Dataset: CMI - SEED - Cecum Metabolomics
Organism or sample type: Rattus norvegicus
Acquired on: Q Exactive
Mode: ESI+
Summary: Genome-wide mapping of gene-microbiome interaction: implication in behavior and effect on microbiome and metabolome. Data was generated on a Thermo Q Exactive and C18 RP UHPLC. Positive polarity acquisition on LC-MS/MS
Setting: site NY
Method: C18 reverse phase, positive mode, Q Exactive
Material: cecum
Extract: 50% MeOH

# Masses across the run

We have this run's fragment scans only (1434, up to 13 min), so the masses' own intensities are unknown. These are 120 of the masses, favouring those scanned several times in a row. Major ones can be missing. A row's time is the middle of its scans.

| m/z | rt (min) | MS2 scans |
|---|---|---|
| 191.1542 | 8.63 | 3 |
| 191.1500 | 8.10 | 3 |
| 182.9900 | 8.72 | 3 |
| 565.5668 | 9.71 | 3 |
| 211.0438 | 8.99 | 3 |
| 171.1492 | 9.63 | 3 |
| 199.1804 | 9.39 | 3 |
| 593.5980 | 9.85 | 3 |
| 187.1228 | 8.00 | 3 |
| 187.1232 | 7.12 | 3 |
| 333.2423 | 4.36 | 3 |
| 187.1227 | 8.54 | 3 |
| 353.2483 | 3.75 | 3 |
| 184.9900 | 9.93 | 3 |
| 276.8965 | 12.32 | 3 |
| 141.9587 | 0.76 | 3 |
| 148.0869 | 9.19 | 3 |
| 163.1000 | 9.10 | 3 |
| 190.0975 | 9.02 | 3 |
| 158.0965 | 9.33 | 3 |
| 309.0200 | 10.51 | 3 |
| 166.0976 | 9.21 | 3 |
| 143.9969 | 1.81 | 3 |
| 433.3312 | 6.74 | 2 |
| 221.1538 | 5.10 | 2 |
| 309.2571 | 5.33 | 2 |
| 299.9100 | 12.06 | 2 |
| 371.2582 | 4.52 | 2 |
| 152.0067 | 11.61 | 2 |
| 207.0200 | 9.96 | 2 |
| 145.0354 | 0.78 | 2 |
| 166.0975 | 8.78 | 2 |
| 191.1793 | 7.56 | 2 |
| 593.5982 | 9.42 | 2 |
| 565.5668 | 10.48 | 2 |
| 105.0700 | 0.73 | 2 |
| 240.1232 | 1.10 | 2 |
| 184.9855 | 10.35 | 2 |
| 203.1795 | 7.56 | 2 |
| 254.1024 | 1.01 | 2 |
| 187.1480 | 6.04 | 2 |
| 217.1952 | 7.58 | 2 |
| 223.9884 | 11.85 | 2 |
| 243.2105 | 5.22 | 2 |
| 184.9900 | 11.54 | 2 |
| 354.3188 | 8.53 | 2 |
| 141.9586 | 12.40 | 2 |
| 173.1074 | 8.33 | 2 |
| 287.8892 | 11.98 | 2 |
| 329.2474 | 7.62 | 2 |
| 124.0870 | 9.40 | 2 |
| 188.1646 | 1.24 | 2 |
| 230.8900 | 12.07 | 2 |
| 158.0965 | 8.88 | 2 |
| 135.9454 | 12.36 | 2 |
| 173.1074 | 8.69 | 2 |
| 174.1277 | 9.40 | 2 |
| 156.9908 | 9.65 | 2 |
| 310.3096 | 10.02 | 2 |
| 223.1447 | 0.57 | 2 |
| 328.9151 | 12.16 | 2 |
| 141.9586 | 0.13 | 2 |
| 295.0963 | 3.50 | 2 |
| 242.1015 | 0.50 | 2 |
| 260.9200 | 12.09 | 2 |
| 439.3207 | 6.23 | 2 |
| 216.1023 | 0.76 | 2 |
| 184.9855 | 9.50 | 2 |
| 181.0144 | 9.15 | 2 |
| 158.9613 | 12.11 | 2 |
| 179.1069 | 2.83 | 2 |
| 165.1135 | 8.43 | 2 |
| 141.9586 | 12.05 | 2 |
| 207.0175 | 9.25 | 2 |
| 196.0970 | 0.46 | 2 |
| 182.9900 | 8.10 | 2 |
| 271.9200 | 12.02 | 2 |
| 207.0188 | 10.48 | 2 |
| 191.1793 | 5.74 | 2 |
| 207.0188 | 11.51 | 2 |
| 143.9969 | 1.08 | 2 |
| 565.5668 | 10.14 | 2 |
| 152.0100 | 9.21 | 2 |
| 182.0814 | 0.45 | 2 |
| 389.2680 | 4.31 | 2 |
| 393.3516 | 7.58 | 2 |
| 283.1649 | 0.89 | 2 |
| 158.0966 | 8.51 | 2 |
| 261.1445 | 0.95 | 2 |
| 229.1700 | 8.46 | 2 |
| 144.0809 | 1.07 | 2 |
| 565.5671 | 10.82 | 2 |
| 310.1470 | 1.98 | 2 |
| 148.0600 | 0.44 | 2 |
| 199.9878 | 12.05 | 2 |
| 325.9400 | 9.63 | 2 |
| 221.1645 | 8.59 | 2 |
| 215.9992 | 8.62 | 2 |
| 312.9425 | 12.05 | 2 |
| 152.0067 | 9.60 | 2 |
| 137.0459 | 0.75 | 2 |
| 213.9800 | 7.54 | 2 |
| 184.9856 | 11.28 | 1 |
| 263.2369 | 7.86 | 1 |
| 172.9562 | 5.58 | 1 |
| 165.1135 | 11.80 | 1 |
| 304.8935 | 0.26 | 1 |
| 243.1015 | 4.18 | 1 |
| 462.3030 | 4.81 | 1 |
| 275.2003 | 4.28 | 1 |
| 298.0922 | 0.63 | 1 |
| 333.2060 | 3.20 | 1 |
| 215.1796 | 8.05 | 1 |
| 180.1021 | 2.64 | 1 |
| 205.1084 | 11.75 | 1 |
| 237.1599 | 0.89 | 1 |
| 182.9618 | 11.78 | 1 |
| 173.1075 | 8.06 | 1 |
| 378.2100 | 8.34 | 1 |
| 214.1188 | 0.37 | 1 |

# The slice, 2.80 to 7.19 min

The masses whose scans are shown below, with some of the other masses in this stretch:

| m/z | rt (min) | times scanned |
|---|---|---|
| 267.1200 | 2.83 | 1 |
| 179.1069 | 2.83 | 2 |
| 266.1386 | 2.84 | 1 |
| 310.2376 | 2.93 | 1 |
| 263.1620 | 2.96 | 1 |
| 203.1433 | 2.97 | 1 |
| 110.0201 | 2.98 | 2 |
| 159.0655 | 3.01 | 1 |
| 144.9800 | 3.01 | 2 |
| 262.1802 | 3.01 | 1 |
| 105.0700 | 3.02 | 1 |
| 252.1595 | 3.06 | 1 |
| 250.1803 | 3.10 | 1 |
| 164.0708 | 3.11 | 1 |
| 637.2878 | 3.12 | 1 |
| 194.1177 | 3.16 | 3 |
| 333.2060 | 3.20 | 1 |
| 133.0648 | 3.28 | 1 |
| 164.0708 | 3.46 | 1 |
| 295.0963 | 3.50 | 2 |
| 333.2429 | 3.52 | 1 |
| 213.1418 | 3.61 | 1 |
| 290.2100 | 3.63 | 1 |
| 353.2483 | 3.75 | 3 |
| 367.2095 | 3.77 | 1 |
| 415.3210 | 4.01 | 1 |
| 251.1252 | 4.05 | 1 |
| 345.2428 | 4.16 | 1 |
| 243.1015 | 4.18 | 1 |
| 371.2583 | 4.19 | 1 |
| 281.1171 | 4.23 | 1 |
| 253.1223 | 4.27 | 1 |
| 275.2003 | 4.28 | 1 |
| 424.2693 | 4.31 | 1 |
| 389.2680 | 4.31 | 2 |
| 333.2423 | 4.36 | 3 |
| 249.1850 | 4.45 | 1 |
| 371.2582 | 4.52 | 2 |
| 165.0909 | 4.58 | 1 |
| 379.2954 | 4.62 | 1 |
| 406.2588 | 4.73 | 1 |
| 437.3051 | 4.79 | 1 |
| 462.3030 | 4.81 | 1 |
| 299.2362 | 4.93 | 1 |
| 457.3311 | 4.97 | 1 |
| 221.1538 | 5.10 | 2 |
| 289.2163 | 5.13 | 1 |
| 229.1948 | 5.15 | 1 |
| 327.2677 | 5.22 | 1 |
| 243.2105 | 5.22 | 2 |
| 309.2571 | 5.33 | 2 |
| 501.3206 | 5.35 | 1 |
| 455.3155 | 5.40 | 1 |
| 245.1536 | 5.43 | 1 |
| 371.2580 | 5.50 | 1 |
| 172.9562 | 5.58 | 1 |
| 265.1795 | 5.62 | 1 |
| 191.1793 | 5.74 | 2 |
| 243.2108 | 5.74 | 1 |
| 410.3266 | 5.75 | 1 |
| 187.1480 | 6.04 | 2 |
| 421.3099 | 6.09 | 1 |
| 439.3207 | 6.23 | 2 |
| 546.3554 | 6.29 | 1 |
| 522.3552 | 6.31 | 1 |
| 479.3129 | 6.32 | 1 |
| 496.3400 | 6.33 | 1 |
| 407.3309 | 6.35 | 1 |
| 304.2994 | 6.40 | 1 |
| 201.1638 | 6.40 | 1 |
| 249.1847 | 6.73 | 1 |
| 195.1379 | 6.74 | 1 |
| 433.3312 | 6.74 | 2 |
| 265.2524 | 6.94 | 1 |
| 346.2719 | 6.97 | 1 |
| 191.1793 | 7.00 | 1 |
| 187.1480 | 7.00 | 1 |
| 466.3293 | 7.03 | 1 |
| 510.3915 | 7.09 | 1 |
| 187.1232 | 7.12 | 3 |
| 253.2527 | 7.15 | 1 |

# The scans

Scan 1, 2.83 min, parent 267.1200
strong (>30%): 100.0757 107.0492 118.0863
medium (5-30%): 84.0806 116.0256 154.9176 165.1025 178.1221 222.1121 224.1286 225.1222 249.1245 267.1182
Fragments with one fitting formula: 165.1025 C9H13N2O+, 118.0863 C5H12NO2+, 100.0757 C5H10NO+, 84.0806 C5H10N+. Ranked ion formulas (unconfirmed): C10H15N6O3+, score 0.45.

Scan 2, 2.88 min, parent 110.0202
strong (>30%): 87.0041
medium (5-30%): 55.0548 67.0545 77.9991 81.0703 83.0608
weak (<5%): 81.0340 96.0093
Likely inorganic or metal-containing ion. This scan alone may not settle the call.

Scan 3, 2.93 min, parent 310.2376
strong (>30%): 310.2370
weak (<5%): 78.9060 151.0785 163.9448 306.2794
Best ion formula, uncertain: C18H32NO3+. This scan alone may not settle the call.

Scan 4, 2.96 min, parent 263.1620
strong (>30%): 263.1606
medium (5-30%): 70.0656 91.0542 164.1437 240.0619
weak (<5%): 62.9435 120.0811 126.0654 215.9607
Fragments with one fitting formula: 70.0656 C4H8N+.

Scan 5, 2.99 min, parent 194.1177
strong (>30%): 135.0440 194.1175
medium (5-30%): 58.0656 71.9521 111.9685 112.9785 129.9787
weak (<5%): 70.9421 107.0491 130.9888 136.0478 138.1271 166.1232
C11H16NO2+; most likely C11H16NO2 as [M]+. No structure assigned.
Peak formulas, by exact mass:
- m/z 194.1175 precursor
- m/z 166.1232 C10H16NO+ (loss of CO)
- m/z 135.0440 C8H7O2+ (loss of C3H9N)
- m/z 58.0656 C3H8N+
Candidates for C11H16NO2 [M]+, with the chance of each:
- (4-carboxyphenyl)methyl-trimethylazanium, C[N+](C)(C)Cc1ccc(C(=O)O)cc1, p=0.48
- (3-carboxyphenyl)methyl-trimethylazanium, C[N+](C)(C)Cc1cccc(C(=O)O)c1, p=0.03
- none of these, p=0.49

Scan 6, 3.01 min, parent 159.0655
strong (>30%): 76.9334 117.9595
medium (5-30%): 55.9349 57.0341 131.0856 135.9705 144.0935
Likely inorganic or metal-containing ion.

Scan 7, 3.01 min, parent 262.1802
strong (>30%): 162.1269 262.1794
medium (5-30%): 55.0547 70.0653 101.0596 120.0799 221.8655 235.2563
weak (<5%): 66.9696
Best ion formula, uncertain: C16H24NO2+. This ion alone may not settle the call.
Peak formulas, by exact mass:
- m/z 262.1794 precursor
- m/z 162.1269 C11H16N+
- m/z 120.0799 C8H10N+
- m/z 101.0596 C5H9O2+
- m/z 70.0653 C4H8N+
- m/z 55.0547 C4H7+

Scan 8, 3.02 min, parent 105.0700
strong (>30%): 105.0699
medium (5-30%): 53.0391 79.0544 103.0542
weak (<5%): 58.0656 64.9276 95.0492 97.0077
Ion formula C8H9+; adduct and structure open.

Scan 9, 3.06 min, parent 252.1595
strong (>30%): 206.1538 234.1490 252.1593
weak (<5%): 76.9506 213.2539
C14H22NO3+; most likely C14H21NO3 as [M+H]+. No structure assigned.
Peak formulas, by exact mass:
- m/z 252.1593 precursor
- m/z 234.1490 C14H20NO2+ (loss of H2O)
- m/z 206.1538 C13H20NO+ (loss of CH2O2)
Candidates for C14H21NO3 [M+H]+, with the chance of each:
- CCN1C(=O)C2C3CC4C(OC1(C(C)C)C42)C3O, p=0.07
- 3-(acetamidomethyl)adamantane-1-carboxylic acid, CC(=O)NCC12CC3CC(C1)CC(C(=O)O)(C3)C2, p=0.05
- CC1(C(=O)O)CCC2C3CCCN3CC3OC32C1 (in silico), p=0.03
- none of these, p=0.85

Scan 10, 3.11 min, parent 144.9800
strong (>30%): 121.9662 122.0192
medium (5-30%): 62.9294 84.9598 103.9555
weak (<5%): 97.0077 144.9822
Likely inorganic or metal-containing ion.

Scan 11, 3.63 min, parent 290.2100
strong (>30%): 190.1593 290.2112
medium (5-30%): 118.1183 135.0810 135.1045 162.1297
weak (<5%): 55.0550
Best ion formula, uncertain: C18H28NO2+. This scan alone may not settle the call.
Peak formulas, by exact mass:
- m/z 290.2112 precursor
- m/z 190.1593 C13H20N+
- m/z 135.0810 C9H11O+
- m/z 55.0550 C4H7+

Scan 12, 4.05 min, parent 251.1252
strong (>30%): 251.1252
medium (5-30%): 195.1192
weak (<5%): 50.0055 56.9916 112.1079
Best ion formula, uncertain: C12H20NaO4+.

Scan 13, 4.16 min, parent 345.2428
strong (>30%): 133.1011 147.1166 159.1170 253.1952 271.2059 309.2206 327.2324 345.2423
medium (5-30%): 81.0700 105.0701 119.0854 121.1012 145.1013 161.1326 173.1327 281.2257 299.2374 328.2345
Level 3: related to the [M+H-2H2O]+ ion of 3-alpha-7-beta-12-keto, CC(CCC(=O)O)C1CCC2C3C(O)CC4CC(O)CCC4(C)C3CC(=O)C12C, with -C2H2 (-26.0157 Da). Ion formula C22H33O3+. The scaffold is a hypothesis.
Peak formulas, by exact mass:
- m/z 345.2423 precursor
- m/z 327.2324 C22H31O2+ (loss of H2O)
- m/z 309.2206 C22H29O+ (loss of 2 H2O)
- m/z 299.2374 C21H31O+ (loss of CH2O2)
- m/z 281.2257 C21H29+ (loss of CH2O2 + H2O)
- m/z 253.1952 C19H25+ (loss of C3H8O3)
- m/z 173.1327 C13H17+
- m/z 161.1326 C12H17+
- m/z 159.1170 C12H15+
- m/z 147.1166 C11H15+
- m/z 145.1013 C11H13+
- m/z 133.1011 C10H13+
- m/z 121.1012 C9H13+
- m/z 119.0854 C9H11+
- m/z 105.0701 C8H9+
- m/z 81.0700 C6H9+

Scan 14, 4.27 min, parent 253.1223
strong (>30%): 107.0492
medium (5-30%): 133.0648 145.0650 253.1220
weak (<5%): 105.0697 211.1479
Ion formula C17H17O2+; adduct and structure open.
Peak formulas, by exact mass:
- m/z 253.1220 precursor
- m/z 145.0650 C10H9O+
- m/z 133.0648 C9H9O+
- m/z 107.0492 C7H7O+
- m/z 105.0697 C8H9+
Candidates for C17H16O2 [M+H]+, with the chance of each:
- 2,2'-spirobi[1,3-dihydroindene]-5,5'-diol, Oc1ccc2c(c1)CC1(C2)Cc2ccc(O)cc2C1, p=0.05
- 1,5-bis(4-hydroxyphenyl)-1,4-pentadiene, Oc1ccc(C=CCC=Cc2ccc(O)cc2)cc1, p=0.04
- Oc1ccc(CC2CC=Cc3cc(O)ccc32)cc1, p=0.03
- none of these, p=0.88

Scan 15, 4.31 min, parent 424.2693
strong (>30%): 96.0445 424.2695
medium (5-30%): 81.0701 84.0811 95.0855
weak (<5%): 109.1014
Best ion formula, uncertain: C23H38NO6+.
Peak formulas, by exact mass:
- m/z 424.2695 precursor
- m/z 96.0445 C5H6NO+
- m/z 95.0855 C7H11+
- m/z 84.0811 C5H10N+
- m/z 81.0701 C6H9+

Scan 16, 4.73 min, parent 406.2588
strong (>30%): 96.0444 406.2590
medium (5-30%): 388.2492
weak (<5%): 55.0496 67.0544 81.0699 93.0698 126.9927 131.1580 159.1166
Ion formula C23H36NO5+; adduct and structure open.
Peak formulas, by exact mass:
- m/z 406.2590 precursor
- m/z 388.2492 C23H34NO4+ (loss of H2O)
- m/z 159.1166 C12H15+
- m/z 96.0444 C5H6NO+
- m/z 93.0698 C7H9+
- m/z 81.0699 C6H9+
- m/z 67.0544 C5H7+

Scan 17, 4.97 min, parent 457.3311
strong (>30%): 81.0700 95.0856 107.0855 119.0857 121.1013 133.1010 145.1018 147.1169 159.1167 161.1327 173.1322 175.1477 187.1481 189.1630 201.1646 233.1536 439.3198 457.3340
Level 3: related to the [M+H-H2O]+ ion of Asiatic Acid, CC1CCC2(C(=O)O)CCC3(C)C(=CCC4C5(C)CC(O)C(O)C(C)(CO)C5CCC43C)C2C1C, with -CH2 (-14.0157 Da). Ion formula C29H45O4+. Treat the relationship as a lead only.
Peak formulas, by exact mass:
- m/z 457.3340 precursor
- m/z 439.3198 C29H43O3+ (loss of H2O)
- m/z 233.1536 C15H21O2+
- m/z 201.1646 C15H21+
- m/z 189.1630 C14H21+
- m/z 187.1481 C14H19+
- m/z 175.1477 C13H19+
- m/z 173.1322 C13H17+
- m/z 161.1327 C12H17+
- m/z 159.1167 C12H15+
- m/z 147.1169 C11H15+
- m/z 145.1018 C11H13+
- m/z 133.1010 C10H13+
- m/z 121.1013 C9H13+
- m/z 119.0857 C9H11+
- m/z 107.0855 C8H11+
- m/z 95.0856 C7H11+
- m/z 81.0700 C6H9+

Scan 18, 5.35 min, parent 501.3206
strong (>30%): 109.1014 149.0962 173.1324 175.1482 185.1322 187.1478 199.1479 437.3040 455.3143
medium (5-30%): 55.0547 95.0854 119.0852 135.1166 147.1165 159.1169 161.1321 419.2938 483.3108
C30H45O6+; most likely C30H44O6 as [M+H]+. No structure assigned.
Peak formulas, by exact mass:
- m/z 483.3108 C30H43O5+ (loss of H2O)
- m/z 455.3143 C29H43O4+ (loss of CH2O2)
- m/z 437.3040 C29H41O3+ (loss of CH2O2 + H2O)
- m/z 419.2938 C29H39O2+
- m/z 199.1479 C15H19+
- m/z 187.1478 C14H19+
- m/z 185.1322 C14H17+
- m/z 175.1482 C13H19+
- m/z 173.1324 C13H17+
- m/z 161.1321 C12H17+
- m/z 159.1169 C12H15+
- m/z 149.0962 C10H13O+
- m/z 147.1165 C11H15+
- m/z 135.1166 C10H15+
- m/z 119.0852 C9H11+
- m/z 109.1014 C8H13+
- m/z 95.0854 C7H11+
- m/z 55.0547 C4H7+
Candidates for C30H44O6 [M+H]+, with the chance of each:
- Diospyric acid a, C=C1CCC2(C(=O)O)CCC3(C)C(=CCC4C5(C)CCC(O)C(C)(C(=O)O)C5CCC43C)C2C1(C)O, p=0.08
- CC1=C(C)C2C3=CCC4C5(C)CC(O)C(O)C(C)(C(=O)O)C5CCC4(C)C3(C)CCC2C(C(=O)O)C1, p=0.04
- CC1CC(=O)C2(C)CCC3(C)C(=C(O)C(=O)C4C5(C)CCC(O)C(C)(C(=O)O)C5CCC43C)C2C1C, p=0.04
- CC1(C)C=C2C3=CCC4C5(C)CC(O)C(O)C(C)(C(=O)O)C5CCC4(C)C3(C)CCC2(C(=O)O)CC1, p=0.03
- none of these, p=0.81

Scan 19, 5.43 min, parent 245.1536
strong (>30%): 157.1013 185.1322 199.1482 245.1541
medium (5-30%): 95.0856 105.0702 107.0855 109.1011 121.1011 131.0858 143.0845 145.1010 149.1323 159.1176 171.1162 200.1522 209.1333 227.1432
Ion formula C16H21O2+; adduct and structure open.
Peak formulas, by exact mass:
- m/z 245.1541 precursor
- m/z 227.1432 C16H19O+ (loss of H2O)
- m/z 209.1333 C16H17+ (loss of 2 H2O)
- m/z 199.1482 C15H19+ (loss of CH2O2)
- m/z 185.1322 C14H17+ (loss of C2H4O2)
- m/z 171.1162 C13H15+ (loss of C3H6O2)
- m/z 159.1176 C12H15+ (loss of C4H6O2)
- m/z 157.1013 C12H13+ (loss of C4H8O2)
- m/z 149.1323 C11H17+ (loss of C5H4O2)
- m/z 145.1010 C11H13+
- m/z 131.0858 C10H11+
- m/z 121.1011 C9H13+
- m/z 109.1011 C8H13+
- m/z 107.0855 C8H11+
- m/z 105.0702 C8H9+
- m/z 95.0856 C7H11+

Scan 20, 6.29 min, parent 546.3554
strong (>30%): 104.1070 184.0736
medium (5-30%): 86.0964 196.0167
Ion formula C28H53NO7P+; adduct and structure open.
Peak formulas, by exact mass:
- m/z 196.0167 C8H7NO3P+
- m/z 184.0736 C5H15NO4P+
- m/z 104.1070 C5H14NO+
- m/z 86.0964 C5H12N+

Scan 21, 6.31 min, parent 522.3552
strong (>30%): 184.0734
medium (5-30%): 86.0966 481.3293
Ion formula C26H53NO7P+; adduct and structure open.
Peak formulas, by exact mass:
- m/z 481.3293 C24H50O7P+ (loss of C2H3N)
- m/z 184.0734 C5H15NO4P+
- m/z 86.0966 C5H12N+

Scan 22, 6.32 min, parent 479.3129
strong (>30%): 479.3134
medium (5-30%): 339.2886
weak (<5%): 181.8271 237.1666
Ion formula C24H48O7P+; adduct and structure open. This ion alone may not settle the call.
Peak formulas, by exact mass:
- m/z 479.3134 precursor
- m/z 339.2886 C21H39O3+

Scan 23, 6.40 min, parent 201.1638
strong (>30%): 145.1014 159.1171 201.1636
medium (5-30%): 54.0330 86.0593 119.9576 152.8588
Ion formula C15H21+; adduct and structure open.
Peak formulas, by exact mass:
- m/z 201.1636 precursor
- m/z 159.1171 C12H15+ (loss of C3H6)
- m/z 145.1014 C11H13+ (loss of C4H8)

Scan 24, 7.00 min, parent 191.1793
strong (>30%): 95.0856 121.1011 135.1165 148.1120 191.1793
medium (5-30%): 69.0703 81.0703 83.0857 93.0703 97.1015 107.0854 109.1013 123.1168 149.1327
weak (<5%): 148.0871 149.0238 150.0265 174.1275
Ion formula C14H23+; adduct and structure open.
Peak formulas, by exact mass:
- m/z 191.1793 precursor
- m/z 149.1327 C11H17+ (loss of C3H6)
- m/z 135.1165 C10H15+ (loss of C4H8)
- m/z 123.1168 C9H15+ (loss of C5H8)
- m/z 121.1011 C9H13+ (loss of C5H10)
- m/z 109.1013 C8H13+ (loss of C6H10)
- m/z 107.0854 C8H11+ (loss of C6H12)
- m/z 97.1015 C7H13+ (loss of C7H10)
- m/z 95.0856 C7H11+ (loss of C7H12)
- m/z 93.0703 C7H9+ (loss of C7H14)
- m/z 83.0857 C6H11+
- m/z 81.0703 C6H9+
- m/z 69.0703 C5H9+

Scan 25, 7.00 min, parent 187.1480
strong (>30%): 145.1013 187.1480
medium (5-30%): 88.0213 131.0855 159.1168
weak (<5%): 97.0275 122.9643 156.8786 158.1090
Ion formula C14H19+; adduct and structure open.
Peak formulas, by exact mass:
- m/z 187.1480 precursor
- m/z 159.1168 C12H15+ (loss of C2H4)
- m/z 145.1013 C11H13+ (loss of C3H6)
- m/z 131.0855 C10H11+ (loss of C4H8)

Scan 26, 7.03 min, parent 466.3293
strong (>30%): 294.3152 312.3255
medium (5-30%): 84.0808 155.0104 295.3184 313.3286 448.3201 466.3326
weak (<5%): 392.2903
C23H49NO6P+; most likely C23H48NO6P as [M+H]+. No structure assigned.
Peak formulas, by exact mass:
- m/z 466.3326 precursor
- m/z 448.3201 C23H47NO5P+ (loss of H2O)
- m/z 312.3255 C20H42NO+
- m/z 294.3152 C20H40N+
- m/z 155.0104 C3H8O5P+
- m/z 84.0808 C5H10N+
Candidates for C23H48NO6P [M+H]+, with the chance of each:
- CCCCCCCCC=CCCCCCCCCNCCOP(=O)(O)OCC(O)CO (in silico), p=0.09
- none of these, p=0.91

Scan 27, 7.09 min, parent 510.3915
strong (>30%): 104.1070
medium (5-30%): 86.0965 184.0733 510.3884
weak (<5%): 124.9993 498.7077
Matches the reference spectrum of LPC O-18:0: C26H56NO6P, ion [M+H]+.
Peak formulas, by exact mass:
- m/z 510.3884 precursor
- m/z 184.0733 C5H15NO4P+
- m/z 124.9993 C2H6O4P+
- m/z 104.1070 C5H14NO+
- m/z 86.0965 C5H12N+

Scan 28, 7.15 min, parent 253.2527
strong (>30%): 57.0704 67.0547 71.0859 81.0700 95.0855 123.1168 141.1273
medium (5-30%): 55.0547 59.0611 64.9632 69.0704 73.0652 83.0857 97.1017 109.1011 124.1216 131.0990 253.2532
Ion formula C17H33O+; adduct and structure open.
Peak formulas, by exact mass:
- m/z 253.2532 precursor
- m/z 141.1273 C9H17O+
- m/z 123.1168 C9H15+
- m/z 109.1011 C8H13+
- m/z 97.1017 C7H13+
- m/z 95.0855 C7H11+
- m/z 83.0857 C6H11+
- m/z 81.0700 C6H9+
- m/z 73.0652 C4H9O+
- m/z 71.0859 C5H11+
- m/z 69.0704 C5H9+
- m/z 67.0547 C5H7+
- m/z 57.0704 C4H9+
- m/z 55.0547 C4H7+

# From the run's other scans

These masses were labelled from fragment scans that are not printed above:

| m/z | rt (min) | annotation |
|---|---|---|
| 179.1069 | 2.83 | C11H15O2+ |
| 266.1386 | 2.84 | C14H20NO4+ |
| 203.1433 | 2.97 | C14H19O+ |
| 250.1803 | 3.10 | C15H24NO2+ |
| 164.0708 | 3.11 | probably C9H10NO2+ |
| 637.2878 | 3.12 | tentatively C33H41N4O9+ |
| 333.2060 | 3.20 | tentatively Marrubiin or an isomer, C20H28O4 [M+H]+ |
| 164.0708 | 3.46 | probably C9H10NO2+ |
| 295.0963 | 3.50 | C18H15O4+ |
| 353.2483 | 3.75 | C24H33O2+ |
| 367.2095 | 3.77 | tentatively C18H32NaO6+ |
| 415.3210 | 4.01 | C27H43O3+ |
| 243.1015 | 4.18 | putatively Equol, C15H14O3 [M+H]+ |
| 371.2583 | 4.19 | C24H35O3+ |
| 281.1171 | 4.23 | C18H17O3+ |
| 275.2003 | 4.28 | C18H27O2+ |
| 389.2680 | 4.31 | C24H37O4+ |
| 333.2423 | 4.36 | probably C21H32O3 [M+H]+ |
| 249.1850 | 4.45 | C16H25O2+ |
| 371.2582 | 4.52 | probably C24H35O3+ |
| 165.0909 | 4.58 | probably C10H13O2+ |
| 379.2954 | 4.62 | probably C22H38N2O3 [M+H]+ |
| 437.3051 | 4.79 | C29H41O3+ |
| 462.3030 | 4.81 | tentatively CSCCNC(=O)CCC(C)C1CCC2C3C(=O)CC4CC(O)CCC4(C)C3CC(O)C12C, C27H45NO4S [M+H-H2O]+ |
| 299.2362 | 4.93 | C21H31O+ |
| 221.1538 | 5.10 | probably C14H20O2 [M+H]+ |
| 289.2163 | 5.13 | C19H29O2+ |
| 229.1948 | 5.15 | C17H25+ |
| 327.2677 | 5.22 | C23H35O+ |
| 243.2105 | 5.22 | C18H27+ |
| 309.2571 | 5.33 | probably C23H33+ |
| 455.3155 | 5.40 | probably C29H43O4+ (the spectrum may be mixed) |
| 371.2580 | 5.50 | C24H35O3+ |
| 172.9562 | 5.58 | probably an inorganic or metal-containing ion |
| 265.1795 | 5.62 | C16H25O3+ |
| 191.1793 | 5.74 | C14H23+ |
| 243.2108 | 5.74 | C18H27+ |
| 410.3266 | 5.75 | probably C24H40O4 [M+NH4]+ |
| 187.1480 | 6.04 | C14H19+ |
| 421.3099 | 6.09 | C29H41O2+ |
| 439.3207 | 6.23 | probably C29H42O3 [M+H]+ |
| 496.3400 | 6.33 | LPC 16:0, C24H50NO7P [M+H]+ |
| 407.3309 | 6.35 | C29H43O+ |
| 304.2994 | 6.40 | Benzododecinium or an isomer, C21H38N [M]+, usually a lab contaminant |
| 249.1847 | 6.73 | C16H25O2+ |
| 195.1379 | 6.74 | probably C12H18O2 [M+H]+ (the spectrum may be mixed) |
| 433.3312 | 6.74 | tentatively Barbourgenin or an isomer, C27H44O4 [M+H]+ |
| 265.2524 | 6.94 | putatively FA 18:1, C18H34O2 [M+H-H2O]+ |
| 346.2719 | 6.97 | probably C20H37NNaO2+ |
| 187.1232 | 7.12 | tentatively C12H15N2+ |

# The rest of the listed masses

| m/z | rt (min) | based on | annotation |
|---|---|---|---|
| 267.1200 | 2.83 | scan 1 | no label |
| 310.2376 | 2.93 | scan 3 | tentatively C18H32NO3+ |
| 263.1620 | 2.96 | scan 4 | no label |
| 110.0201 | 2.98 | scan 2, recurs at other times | probably an inorganic or metal-containing ion (perhaps background, or a peak's tail) |
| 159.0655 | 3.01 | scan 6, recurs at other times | probably an inorganic or metal-containing ion (perhaps background, or a peak's tail) |
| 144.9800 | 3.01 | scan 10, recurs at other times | probably an inorganic or metal-containing ion (perhaps background, or a peak's tail) |
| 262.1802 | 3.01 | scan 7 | tentatively C16H24NO2+ |
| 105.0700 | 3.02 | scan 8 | probably C8H9+ |
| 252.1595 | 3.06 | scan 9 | probably C14H21NO3 [M+H]+ |
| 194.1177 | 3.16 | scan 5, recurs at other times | probably C11H16NO2 [M]+ (perhaps background, or a peak's tail) |
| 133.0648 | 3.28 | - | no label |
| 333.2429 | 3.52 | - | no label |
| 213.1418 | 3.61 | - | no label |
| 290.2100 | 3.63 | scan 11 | tentatively C18H28NO2+ |
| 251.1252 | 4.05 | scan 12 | tentatively C12H20NaO4+ |
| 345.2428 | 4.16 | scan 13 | C22H33O3+ |
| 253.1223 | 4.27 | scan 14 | C17H17O2+ |
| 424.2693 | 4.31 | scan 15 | tentatively C23H38NO6+ |
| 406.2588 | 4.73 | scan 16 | C23H36NO5+ |
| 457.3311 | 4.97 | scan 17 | C29H45O4+ |
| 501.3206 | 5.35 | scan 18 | probably C30H44O6 [M+H]+ |
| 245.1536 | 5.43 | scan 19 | C16H21O2+ |
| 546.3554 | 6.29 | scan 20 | C28H53NO7P+ |
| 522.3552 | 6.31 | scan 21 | C26H53NO7P+ |
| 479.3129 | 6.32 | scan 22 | probably C24H48O7P+ |
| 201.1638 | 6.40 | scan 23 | C15H21+ |
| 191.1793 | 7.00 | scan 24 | C14H23+ |
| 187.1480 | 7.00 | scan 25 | C14H19+ |
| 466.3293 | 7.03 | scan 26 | probably C23H48NO6P [M+H]+ |
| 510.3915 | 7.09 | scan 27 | putatively LPC O-18:0, C26H56NO6P [M+H]+ |
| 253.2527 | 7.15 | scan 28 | C17H33O+ |